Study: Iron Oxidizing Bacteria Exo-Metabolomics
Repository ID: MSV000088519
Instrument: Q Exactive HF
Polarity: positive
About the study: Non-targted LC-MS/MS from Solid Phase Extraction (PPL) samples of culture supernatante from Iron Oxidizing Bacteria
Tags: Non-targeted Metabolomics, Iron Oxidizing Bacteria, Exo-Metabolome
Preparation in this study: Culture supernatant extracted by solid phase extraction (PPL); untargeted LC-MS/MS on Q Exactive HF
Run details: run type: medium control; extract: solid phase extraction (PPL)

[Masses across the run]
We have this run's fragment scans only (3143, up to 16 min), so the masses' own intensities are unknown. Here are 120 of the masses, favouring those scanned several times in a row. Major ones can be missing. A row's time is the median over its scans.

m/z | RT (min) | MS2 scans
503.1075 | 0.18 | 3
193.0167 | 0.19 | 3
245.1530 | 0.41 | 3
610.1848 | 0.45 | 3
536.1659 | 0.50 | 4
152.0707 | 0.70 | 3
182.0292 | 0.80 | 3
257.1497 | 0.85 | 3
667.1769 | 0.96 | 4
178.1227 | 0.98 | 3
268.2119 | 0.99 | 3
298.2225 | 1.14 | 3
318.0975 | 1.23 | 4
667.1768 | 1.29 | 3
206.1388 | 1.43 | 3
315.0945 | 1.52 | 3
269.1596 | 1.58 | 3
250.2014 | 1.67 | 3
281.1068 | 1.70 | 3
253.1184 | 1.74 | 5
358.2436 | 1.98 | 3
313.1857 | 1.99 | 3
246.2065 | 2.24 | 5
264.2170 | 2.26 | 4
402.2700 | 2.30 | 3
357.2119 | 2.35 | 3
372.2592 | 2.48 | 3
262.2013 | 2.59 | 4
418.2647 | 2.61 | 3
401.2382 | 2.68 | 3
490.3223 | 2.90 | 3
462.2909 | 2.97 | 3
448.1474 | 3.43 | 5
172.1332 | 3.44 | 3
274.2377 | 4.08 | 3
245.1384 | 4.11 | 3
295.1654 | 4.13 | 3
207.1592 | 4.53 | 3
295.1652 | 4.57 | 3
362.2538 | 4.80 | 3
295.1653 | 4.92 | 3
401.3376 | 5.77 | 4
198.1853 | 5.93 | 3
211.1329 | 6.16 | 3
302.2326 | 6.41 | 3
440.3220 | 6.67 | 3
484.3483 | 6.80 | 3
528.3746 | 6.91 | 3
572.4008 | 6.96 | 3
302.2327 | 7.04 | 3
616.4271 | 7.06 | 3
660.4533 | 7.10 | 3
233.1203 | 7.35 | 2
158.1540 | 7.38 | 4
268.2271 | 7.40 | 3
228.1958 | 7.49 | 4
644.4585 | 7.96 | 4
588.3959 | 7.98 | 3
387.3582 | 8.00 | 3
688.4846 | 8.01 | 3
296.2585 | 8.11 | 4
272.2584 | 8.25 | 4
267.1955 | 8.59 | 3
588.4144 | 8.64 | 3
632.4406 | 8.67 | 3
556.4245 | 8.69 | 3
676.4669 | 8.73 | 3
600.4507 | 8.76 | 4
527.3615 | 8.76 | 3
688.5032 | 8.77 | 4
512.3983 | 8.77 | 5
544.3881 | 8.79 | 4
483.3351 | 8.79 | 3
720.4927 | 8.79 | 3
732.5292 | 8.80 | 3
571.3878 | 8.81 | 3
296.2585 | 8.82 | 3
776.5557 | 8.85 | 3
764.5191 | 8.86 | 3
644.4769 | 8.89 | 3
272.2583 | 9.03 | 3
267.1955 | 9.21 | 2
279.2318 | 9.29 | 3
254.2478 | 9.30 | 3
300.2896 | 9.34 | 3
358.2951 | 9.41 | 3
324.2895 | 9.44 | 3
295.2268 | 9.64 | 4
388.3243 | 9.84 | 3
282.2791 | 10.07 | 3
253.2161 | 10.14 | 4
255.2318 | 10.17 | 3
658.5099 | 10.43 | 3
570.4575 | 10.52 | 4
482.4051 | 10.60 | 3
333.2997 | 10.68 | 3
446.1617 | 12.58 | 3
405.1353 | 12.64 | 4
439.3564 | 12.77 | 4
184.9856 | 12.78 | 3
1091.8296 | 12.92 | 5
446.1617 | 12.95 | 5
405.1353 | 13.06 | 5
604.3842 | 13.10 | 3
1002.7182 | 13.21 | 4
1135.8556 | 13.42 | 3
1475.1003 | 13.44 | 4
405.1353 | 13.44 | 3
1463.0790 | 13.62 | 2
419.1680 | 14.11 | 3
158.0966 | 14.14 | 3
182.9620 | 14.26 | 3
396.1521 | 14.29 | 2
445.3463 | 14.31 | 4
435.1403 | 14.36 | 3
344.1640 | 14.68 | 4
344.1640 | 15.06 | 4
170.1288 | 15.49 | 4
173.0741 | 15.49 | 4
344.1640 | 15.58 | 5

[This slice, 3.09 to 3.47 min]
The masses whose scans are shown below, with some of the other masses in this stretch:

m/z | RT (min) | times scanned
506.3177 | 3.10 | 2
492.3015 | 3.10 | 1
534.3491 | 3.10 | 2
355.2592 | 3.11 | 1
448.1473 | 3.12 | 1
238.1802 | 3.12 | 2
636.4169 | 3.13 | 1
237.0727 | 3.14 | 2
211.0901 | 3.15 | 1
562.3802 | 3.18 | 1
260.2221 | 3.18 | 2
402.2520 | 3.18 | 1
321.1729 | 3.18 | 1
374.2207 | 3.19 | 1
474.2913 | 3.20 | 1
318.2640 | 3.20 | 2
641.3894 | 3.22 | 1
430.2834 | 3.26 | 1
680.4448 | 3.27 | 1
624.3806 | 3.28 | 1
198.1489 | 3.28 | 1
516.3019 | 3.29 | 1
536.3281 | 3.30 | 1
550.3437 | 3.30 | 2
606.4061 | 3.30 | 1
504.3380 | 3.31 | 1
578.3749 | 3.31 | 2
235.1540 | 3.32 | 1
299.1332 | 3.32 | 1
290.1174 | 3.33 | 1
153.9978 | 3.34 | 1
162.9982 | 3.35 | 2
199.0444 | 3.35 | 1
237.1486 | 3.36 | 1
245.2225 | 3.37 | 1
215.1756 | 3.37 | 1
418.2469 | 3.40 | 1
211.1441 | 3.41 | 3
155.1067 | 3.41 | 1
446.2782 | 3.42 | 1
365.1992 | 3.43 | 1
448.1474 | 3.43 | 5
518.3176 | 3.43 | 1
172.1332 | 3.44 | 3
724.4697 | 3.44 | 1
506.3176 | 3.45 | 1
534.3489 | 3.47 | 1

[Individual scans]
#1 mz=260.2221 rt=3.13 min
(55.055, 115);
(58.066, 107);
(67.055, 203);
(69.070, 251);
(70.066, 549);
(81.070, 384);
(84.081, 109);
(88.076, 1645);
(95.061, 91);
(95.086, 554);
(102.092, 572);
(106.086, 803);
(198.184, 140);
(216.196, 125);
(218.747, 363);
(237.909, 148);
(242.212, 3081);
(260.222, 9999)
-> Composition C14H30NO3+; not identified further. Confidence 1.00.
Peak formulas, by exact mass: 67.055 C5H7+ | 69.070 C5H9+ (loss of C9H21NO3) | 81.070 C6H9+ | 95.086 C7H11+ | 216.196 C12H26NO2+ (loss of C2H4O) | 242.212 C14H28NO2+ (loss of H2O) | 260.222 C14H30NO3+ precursor

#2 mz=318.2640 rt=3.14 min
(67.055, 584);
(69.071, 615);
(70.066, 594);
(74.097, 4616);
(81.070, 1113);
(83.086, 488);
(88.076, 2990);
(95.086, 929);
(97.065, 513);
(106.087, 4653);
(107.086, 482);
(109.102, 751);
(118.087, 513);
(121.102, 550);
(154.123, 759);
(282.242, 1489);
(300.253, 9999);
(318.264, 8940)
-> Composition C17H36NO4+; not identified further. Confidence 0.98.
Peak formulas, by exact mass: 67.055 C5H7+ | 69.071 C5H9+ | 81.070 C6H9+ | 83.086 C6H11+ | 95.086 C7H11+ | 97.065 C6H9O+ | 107.086 C8H11+ | 109.102 C8H13+ | 121.102 C9H13+ | 154.123 C9H16NO+ | 318.264 C17H36NO4+ precursor

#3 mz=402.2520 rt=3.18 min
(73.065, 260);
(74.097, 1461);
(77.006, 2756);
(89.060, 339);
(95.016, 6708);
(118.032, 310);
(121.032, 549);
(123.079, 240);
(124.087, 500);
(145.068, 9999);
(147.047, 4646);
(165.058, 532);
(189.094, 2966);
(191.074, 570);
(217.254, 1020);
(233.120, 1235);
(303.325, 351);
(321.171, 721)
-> By mass alone: 124.087 C6H10N3+, 74.097 C4H12N+. Formula: undetermined. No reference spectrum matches.

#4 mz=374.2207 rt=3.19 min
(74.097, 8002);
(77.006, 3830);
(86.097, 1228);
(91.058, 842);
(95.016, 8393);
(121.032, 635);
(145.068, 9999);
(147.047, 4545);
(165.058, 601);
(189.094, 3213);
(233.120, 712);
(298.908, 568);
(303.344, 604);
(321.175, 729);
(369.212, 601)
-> By mass alone: 86.097 C5H12N+, 74.097 C4H12N+. Formula: undetermined. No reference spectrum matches.

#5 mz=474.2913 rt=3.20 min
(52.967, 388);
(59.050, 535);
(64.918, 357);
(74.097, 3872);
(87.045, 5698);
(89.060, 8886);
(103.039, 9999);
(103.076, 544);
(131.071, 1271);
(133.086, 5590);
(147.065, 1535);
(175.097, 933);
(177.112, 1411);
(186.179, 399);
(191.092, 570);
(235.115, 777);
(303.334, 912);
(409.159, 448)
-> Composition C20H44NO11+; not identified further. Confidence 0.99.
Peak formulas, by exact mass: 59.050 C3H7O+ | 87.045 C4H7O2+ | 89.060 C4H9O2+ | 103.039 C4H7O3+ | 103.076 C5H11O2+ | 131.071 C6H11O3+ | 133.086 C6H13O3+ | 147.065 C6H11O4+ | 175.097 C8H15O4+ | 177.112 C8H17O4+ | 191.092 C8H15O5+

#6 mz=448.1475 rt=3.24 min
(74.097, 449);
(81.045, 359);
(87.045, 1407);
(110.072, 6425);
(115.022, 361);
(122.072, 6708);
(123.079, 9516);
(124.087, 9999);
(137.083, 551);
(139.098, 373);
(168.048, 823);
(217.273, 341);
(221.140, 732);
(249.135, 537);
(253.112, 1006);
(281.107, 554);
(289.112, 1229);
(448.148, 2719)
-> By mass alone: 137.083 C6H9N4+, 124.087 C6H10N3+, 122.072 C6H8N3+, 110.072 C5H8N3+, 87.045 C4H7O2+. Formula candidates: C20H26N5O3S2+, score 0.33. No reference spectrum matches.

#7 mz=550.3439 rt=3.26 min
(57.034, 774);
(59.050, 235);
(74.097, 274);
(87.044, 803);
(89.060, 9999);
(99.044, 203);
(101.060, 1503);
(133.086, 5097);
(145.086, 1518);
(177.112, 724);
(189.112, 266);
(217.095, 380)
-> Tentatively OCCOCCOCCOCC(COCCOCCO)(COCCOCCO)COCCOCCO or a related isomer (C23H48O13, [M+NH4]+). Confidence 0.51.
Peak formulas, by exact mass: 57.034 C3H5O+ | 87.044 C4H7O2+ | 89.060 C4H9O2+ | 101.060 C5H9O2+ | 133.086 C6H13O3+ | 145.086 C7H13O3+ | 177.112 C8H17O4+

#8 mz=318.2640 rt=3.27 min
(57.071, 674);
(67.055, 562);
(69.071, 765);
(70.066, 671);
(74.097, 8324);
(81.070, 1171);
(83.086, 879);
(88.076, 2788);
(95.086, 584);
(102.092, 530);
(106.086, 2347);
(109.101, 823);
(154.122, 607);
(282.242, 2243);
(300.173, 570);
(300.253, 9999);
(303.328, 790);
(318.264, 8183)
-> Composition C17H36NO4+; not identified further. Confidence 0.98.
Peak formulas, by exact mass: 57.071 C4H9+ | 67.055 C5H7+ | 69.071 C5H9+ | 81.070 C6H9+ | 83.086 C6H11+ | 95.086 C7H11+ | 109.101 C8H13+ | 154.122 C9H16NO+ | 318.264 C17H36NO4+ precursor

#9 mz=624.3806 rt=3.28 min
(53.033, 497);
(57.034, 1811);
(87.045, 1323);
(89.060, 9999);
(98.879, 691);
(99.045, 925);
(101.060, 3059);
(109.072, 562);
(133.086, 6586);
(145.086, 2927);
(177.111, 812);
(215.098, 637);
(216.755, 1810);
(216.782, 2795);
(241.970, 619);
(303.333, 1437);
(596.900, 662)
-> Likely formula C26H54O15 ([M+NH4]+, ion C26H58NO15+). Confidence 0.91.
Peak formulas, by exact mass: 57.034 C3H5O+ | 87.045 C4H7O2+ | 89.060 C4H9O2+ | 99.045 C5H7O2+ | 101.060 C5H9O2+ | 133.086 C6H13O3+ | 145.086 C7H13O3+

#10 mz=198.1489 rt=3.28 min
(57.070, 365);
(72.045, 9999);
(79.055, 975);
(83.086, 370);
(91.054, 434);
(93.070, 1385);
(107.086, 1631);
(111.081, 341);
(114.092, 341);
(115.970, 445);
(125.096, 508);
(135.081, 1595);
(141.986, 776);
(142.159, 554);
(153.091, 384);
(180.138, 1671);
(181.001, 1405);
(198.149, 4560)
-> Composition C11H20NO2+; not identified further. Confidence 1.00.
Peak formulas, by exact mass: 72.045 C3H6NO+ (loss of C8H14O) | 79.055 C6H7+ (loss of C5H13NO2) | 91.054 C7H7+ | 93.070 C7H9+ (loss of C4H11NO2) | 107.086 C8H11+ (loss of C3H9NO2) | 125.096 C8H13O+ (loss of C3H7NO) | 135.081 C9H11O+ | 142.159 C9H20N+ (loss of C2O2) | 180.138 C11H18NO+ (loss of H2O) | 198.149 C11H20NO2+ precursor

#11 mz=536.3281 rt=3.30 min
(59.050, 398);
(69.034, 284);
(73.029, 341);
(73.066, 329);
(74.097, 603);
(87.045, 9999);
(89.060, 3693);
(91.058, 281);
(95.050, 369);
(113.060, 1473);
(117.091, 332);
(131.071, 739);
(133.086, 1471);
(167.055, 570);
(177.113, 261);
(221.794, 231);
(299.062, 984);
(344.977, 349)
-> Likely formula C22H46O13 ([M+NH4]+, ion C22H50NO13+). Confidence 0.82.
Peak formulas, by exact mass: 87.045 C4H7O2+ | 89.060 C4H9O2+ | 113.060 C6H9O2+ | 131.071 C6H11O3+ | 133.086 C6H13O3+ | 167.055 C5H11O6+

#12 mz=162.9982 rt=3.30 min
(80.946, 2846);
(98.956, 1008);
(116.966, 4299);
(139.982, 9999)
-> Likely inorganic or metal-containing ion. Confidence 0.80.

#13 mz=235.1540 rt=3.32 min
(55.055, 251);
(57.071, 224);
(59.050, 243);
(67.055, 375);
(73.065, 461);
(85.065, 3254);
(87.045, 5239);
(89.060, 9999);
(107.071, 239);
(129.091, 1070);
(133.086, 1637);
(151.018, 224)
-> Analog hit: 2-[2-(2-Propoxyethoxy)ethoxy]ethanol | CCCOCCOCCOCCO | [M+H]+ | delta +42.0106 | +C2H2O. Ion C11H23O5+, neutral C11H22O5. The scaffold is a hypothesis.
Peak formulas, by exact mass: 73.065 C4H9O+ (loss of C7H14O4) | 85.065 C5H9O+ (loss of C6H14O4) | 87.045 C4H7O2+ (loss of C7H16O3) | 89.060 C4H9O2+ (loss of C7H14O3) | 129.091 C7H13O2+ (loss of C4H10O3) | 133.086 C6H13O3+ (loss of C5H10O2)

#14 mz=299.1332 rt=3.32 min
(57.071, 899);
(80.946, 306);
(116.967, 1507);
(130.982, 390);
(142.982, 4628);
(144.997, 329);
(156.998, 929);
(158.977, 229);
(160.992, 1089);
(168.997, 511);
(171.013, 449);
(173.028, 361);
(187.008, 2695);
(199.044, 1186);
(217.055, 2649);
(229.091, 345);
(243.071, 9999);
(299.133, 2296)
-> Losses from the precursor: C4H8 to 243.071. By mass alone: 57.071 C4H9+. Formula: undetermined. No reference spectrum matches.

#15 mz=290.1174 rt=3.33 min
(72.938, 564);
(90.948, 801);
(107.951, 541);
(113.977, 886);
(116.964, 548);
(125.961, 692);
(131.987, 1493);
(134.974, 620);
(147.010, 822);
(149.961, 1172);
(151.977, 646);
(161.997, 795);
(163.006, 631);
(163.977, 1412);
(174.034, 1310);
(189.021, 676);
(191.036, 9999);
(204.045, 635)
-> Formula candidates: C11H20N3O4S+, score 0.08. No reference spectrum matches.

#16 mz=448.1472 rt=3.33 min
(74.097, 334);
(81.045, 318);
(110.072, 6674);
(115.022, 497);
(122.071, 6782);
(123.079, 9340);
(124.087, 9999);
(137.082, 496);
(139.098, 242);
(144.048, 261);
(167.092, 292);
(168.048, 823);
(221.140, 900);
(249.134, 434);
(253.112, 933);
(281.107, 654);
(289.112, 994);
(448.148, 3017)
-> By mass alone: 124.087 C6H10N3+, 122.071 C6H8N3+, 110.072 C5H8N3+. Formula: undetermined. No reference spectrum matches.

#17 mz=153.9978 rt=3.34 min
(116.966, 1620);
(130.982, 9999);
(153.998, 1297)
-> Likely inorganic or metal-containing ion. Confidence 0.80.

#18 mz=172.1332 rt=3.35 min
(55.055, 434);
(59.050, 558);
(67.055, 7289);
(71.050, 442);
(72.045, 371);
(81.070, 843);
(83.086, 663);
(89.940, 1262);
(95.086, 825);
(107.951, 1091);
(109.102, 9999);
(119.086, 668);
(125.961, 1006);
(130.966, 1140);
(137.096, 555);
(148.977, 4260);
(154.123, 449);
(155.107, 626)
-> Likely formula C9H14O2 ([M+NH4]+, ion C9H18NO2+). Confidence 0.89.
Peak formulas, by exact mass: 55.055 C4H7+ (loss of C5H11NO2) | 59.050 C3H7O+ (loss of C6H11NO) | 67.055 C5H7+ (loss of C4H11NO2) | 71.050 C4H7O+ (loss of C5H11NO) | 81.070 C6H9+ (loss of C3H9NO2) | 83.086 C6H11+ (loss of C3H7NO2) | 95.086 C7H11+ (loss of C2H7NO2) | 109.102 C8H13+ (loss of CH5NO2) | 119.086 C9H11+ (loss of 2 H2O + NH3) | 137.096 C9H13O+ (loss of H2O + NH3) | 154.123 C9H16NO+ (loss of H2O) | 155.107 C9H15O2+ (loss of NH3)

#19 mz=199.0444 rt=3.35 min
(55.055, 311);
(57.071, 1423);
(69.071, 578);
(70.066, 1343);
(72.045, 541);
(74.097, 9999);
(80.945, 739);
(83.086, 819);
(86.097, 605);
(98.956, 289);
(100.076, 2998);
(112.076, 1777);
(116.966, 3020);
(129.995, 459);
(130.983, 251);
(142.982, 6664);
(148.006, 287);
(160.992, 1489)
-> Losses from the precursor: C4H8 to 142.982. Formula: undetermined. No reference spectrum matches.

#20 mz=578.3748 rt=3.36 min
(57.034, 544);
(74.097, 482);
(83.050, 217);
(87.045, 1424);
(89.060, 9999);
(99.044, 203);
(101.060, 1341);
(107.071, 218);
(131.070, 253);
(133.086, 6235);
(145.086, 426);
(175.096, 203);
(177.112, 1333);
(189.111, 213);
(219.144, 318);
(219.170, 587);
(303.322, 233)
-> Likely formula C25H52O13 ([M+NH4]+, ion C25H56NO13+). Confidence 0.94.
Structure candidates for C25H52O13 [M+NH4]+, most likely first: COCCOCCOCCOCCOCCOCCOCCOCCOCCOCCOCCOCCO (0.19) | CC(O)COCCOCCOCCOCCOCCOCCOCCOCCOCCOCCOCCO (0.11) | none of these (0.70)
Peak formulas, by exact mass: 57.034 C3H5O+ | 87.045 C4H7O2+ | 89.060 C4H9O2+ | 101.060 C5H9O2+ | 133.086 C6H13O3+ | 145.086 C7H13O3+ | 177.112 C8H17O4+

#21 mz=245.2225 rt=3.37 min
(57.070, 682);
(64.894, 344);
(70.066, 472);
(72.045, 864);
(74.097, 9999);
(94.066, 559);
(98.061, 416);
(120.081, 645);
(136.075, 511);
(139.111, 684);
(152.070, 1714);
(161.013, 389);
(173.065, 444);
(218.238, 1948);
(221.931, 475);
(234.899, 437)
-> Best ion formula, uncertain: C13H29N2O2+. Another ion of the same compound would help confirm this. Confidence 0.82.
Peak formulas, by exact mass: 57.070 C4H9+ (loss of C9H20N2O2) | 70.066 C4H8N+ (loss of C9H21NO2) | 72.045 C3H6NO+ (loss of C10H23NO) | 74.097 C4H12N+ (loss of C9H17NO2) | 94.066 C6H8N+ | 98.061 C5H8NO+ | 120.081 C8H10N+

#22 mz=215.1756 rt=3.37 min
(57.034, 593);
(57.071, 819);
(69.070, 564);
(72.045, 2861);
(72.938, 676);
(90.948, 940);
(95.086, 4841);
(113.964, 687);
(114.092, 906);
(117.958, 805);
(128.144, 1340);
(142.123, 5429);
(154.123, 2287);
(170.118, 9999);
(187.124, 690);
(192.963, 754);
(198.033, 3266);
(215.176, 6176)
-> Best ion formula, uncertain: C11H23N2O2+. Confidence 0.63.
Peak formulas, by exact mass: 57.034 C3H5O+ (loss of C8H18N2O) | 57.071 C4H9+ (loss of C7H14N2O2) | 69.070 C5H9+ (loss of C6H14N2O2) | 72.045 C3H6NO+ (loss of C8H17NO) | 95.086 C7H11+ (loss of C4H12N2O2) | 114.092 C6H12NO+ (loss of C5H11NO) | 128.144 C8H18N+ (loss of C3H5NO2) | 142.123 C8H16NO+ (loss of C3H7NO) | 154.123 C9H16NO+ (loss of C2H7NO) | 170.118 C9H16NO2+ (loss of C2H7N) | 215.176 C11H23N2O2+ precursor

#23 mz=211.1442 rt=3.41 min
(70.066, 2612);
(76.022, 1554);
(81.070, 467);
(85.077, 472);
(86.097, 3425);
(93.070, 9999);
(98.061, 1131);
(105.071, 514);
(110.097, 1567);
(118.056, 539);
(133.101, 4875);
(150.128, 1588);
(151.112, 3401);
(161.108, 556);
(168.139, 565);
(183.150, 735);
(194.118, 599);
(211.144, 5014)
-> Composition C11H19N2O2+; not identified further. Confidence 0.99.
Peak formulas, by exact mass: 70.066 C4H8N+ (loss of C7H11NO2) | 81.070 C6H9+ (loss of C5H10N2O2) | 85.077 C4H9N2+ (loss of C7H10O2) | 86.097 C5H12N+ (loss of C6H7NO2) | 93.070 C7H9+ (loss of C4H10N2O2) | 98.061 C5H8NO+ (loss of C6H11NO) | 105.071 C8H9+ (loss of C3H10N2O2) | 110.097 C7H12N+ (loss of C4H7NO2) | 133.101 C10H13+ (loss of CH6N2O2) | 150.128 C10H16N+ (loss of CH3NO2) | 151.112 C10H15O+ (loss of CH4N2O) | 161.108 C10H13N2+ | 168.139 C10H18NO+ (loss of HNCO) | 183.150 C10H19N2O+ (loss of CO) | 194.118 C11H16NO2+ (loss of NH3) | 211.144 C11H19N2O2+ precursor

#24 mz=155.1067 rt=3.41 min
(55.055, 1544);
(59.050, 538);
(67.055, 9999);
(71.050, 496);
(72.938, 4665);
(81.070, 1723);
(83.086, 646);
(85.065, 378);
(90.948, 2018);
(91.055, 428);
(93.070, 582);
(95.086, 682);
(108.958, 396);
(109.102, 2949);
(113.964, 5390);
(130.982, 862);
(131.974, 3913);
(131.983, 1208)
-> Elutes with scan 18, and the two masses fit one molecule, C9H14O2, as [M+NH4]+ there and [M+H]+ here. So this ion is probably C9H15O2+.

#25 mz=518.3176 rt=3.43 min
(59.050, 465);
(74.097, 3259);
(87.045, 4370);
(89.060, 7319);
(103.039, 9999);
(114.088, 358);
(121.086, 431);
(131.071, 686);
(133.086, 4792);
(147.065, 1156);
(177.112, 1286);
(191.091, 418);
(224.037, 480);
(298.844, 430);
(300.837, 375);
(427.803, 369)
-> Composition C22H48NO12+; not identified further. Confidence 0.94. Class: Carboxylic acids and derivatives.
Peak formulas, by exact mass: 59.050 C3H7O+ | 87.045 C4H7O2+ | 89.060 C4H9O2+ | 103.039 C4H7O3+ | 121.086 C5H13O3+ | 131.071 C6H11O3+ | 133.086 C6H13O3+ | 147.065 C6H11O4+ | 177.112 C8H17O4+ | 191.091 C8H15O5+

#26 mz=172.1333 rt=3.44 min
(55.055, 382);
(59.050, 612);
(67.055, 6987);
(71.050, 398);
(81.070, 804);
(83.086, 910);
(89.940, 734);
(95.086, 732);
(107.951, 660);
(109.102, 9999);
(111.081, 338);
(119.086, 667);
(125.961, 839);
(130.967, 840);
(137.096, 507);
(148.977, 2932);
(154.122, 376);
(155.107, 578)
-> Likely formula C9H14O2 ([M+NH4]+, ion C9H18NO2+). Confidence 0.81.
Peak formulas, by exact mass: 59.050 C3H7O+ (loss of C6H11NO) | 67.055 C5H7+ (loss of C4H11NO2) | 81.070 C6H9+ (loss of C3H9NO2) | 83.086 C6H11+ (loss of C3H7NO2) | 95.086 C7H11+ (loss of C2H7NO2) | 109.102 C8H13+ (loss of CH5NO2) | 119.086 C9H11+ (loss of 2 H2O + NH3) | 137.096 C9H13O+ (loss of H2O + NH3) | 155.107 C9H15O2+ (loss of NH3)

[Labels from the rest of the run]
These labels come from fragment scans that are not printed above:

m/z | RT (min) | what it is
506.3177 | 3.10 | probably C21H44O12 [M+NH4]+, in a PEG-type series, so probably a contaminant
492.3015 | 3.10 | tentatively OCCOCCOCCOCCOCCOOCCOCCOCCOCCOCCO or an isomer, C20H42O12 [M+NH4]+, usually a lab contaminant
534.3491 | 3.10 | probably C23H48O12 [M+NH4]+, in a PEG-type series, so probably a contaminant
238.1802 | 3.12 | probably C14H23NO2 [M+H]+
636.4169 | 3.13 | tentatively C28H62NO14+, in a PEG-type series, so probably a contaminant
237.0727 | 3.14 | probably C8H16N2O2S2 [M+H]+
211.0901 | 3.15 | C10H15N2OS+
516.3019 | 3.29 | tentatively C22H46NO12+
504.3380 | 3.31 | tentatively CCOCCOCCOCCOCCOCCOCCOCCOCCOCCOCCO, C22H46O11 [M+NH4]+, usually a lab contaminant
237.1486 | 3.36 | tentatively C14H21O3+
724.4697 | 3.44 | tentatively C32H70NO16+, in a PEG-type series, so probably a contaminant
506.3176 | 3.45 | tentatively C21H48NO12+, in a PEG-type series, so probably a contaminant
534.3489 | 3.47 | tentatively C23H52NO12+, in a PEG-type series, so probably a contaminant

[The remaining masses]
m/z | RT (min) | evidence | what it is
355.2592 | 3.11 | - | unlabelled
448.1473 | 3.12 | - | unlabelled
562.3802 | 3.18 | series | probably a PEG-type polymer or detergent, one of a series 44.026 Da apart in neutral mass
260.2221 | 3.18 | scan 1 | C14H30NO3+
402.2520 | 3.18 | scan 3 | unlabelled
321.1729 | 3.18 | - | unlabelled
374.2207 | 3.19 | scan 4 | unlabelled
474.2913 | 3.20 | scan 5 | C20H44NO11+
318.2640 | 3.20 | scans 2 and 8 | C17H36NO4+
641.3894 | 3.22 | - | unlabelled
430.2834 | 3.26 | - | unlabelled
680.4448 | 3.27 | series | probably a PEG-type polymer or detergent, one of a series 44.026 Da apart in neutral mass
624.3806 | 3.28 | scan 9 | probably C26H54O15 [M+NH4]+, in a PEG-type series, so probably a contaminant
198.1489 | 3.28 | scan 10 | C11H20NO2+
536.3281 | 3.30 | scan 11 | probably C22H46O13 [M+NH4]+, in a PEG-type series, so probably a contaminant
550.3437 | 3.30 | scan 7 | tentatively OCCOCCOCCOCC(COCCOCCO)(COCCOCCO)COCCOCCO or an isomer, C23H48O13 [M+NH4]+, usually a lab contaminant
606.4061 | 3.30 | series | probably a PEG-type polymer or detergent, one of a series 44.026 Da apart in neutral mass
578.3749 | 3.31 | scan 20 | probably C25H52O13 [M+NH4]+, in a PEG-type series, so probably a contaminant
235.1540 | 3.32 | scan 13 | probably C11H22O5 [M+H]+, in a PEG-type series, so probably a contaminant
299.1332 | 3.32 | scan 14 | unlabelled
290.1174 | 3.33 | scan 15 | unlabelled
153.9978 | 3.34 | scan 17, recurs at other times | probably an inorganic or metal-containing ion (perhaps background, or a peak's tail)
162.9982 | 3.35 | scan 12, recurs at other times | probably an inorganic or metal-containing ion (perhaps background, or a peak's tail)
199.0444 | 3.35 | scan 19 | unlabelled
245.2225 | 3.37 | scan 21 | tentatively C13H29N2O2+
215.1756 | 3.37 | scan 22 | tentatively C11H23N2O2+
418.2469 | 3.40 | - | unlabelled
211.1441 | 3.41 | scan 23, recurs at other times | C11H19N2O2+ (perhaps background, or a peak's tail)
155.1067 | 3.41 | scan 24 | probably C9H14O2 [M+H]+ (the spectrum may be mixed)
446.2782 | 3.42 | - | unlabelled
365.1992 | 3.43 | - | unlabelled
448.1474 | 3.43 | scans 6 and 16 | unlabelled
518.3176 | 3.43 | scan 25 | C22H48NO12+
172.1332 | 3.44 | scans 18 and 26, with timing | probably [M+NH4]+ of the molecule that gives 155.1067 (C9H14O2)

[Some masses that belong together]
- At 3.41 min, 2 masses probably come from one molecule, C9H14O2: 155.1067 [M+H]+ and 172.1332 [M+NH4]+.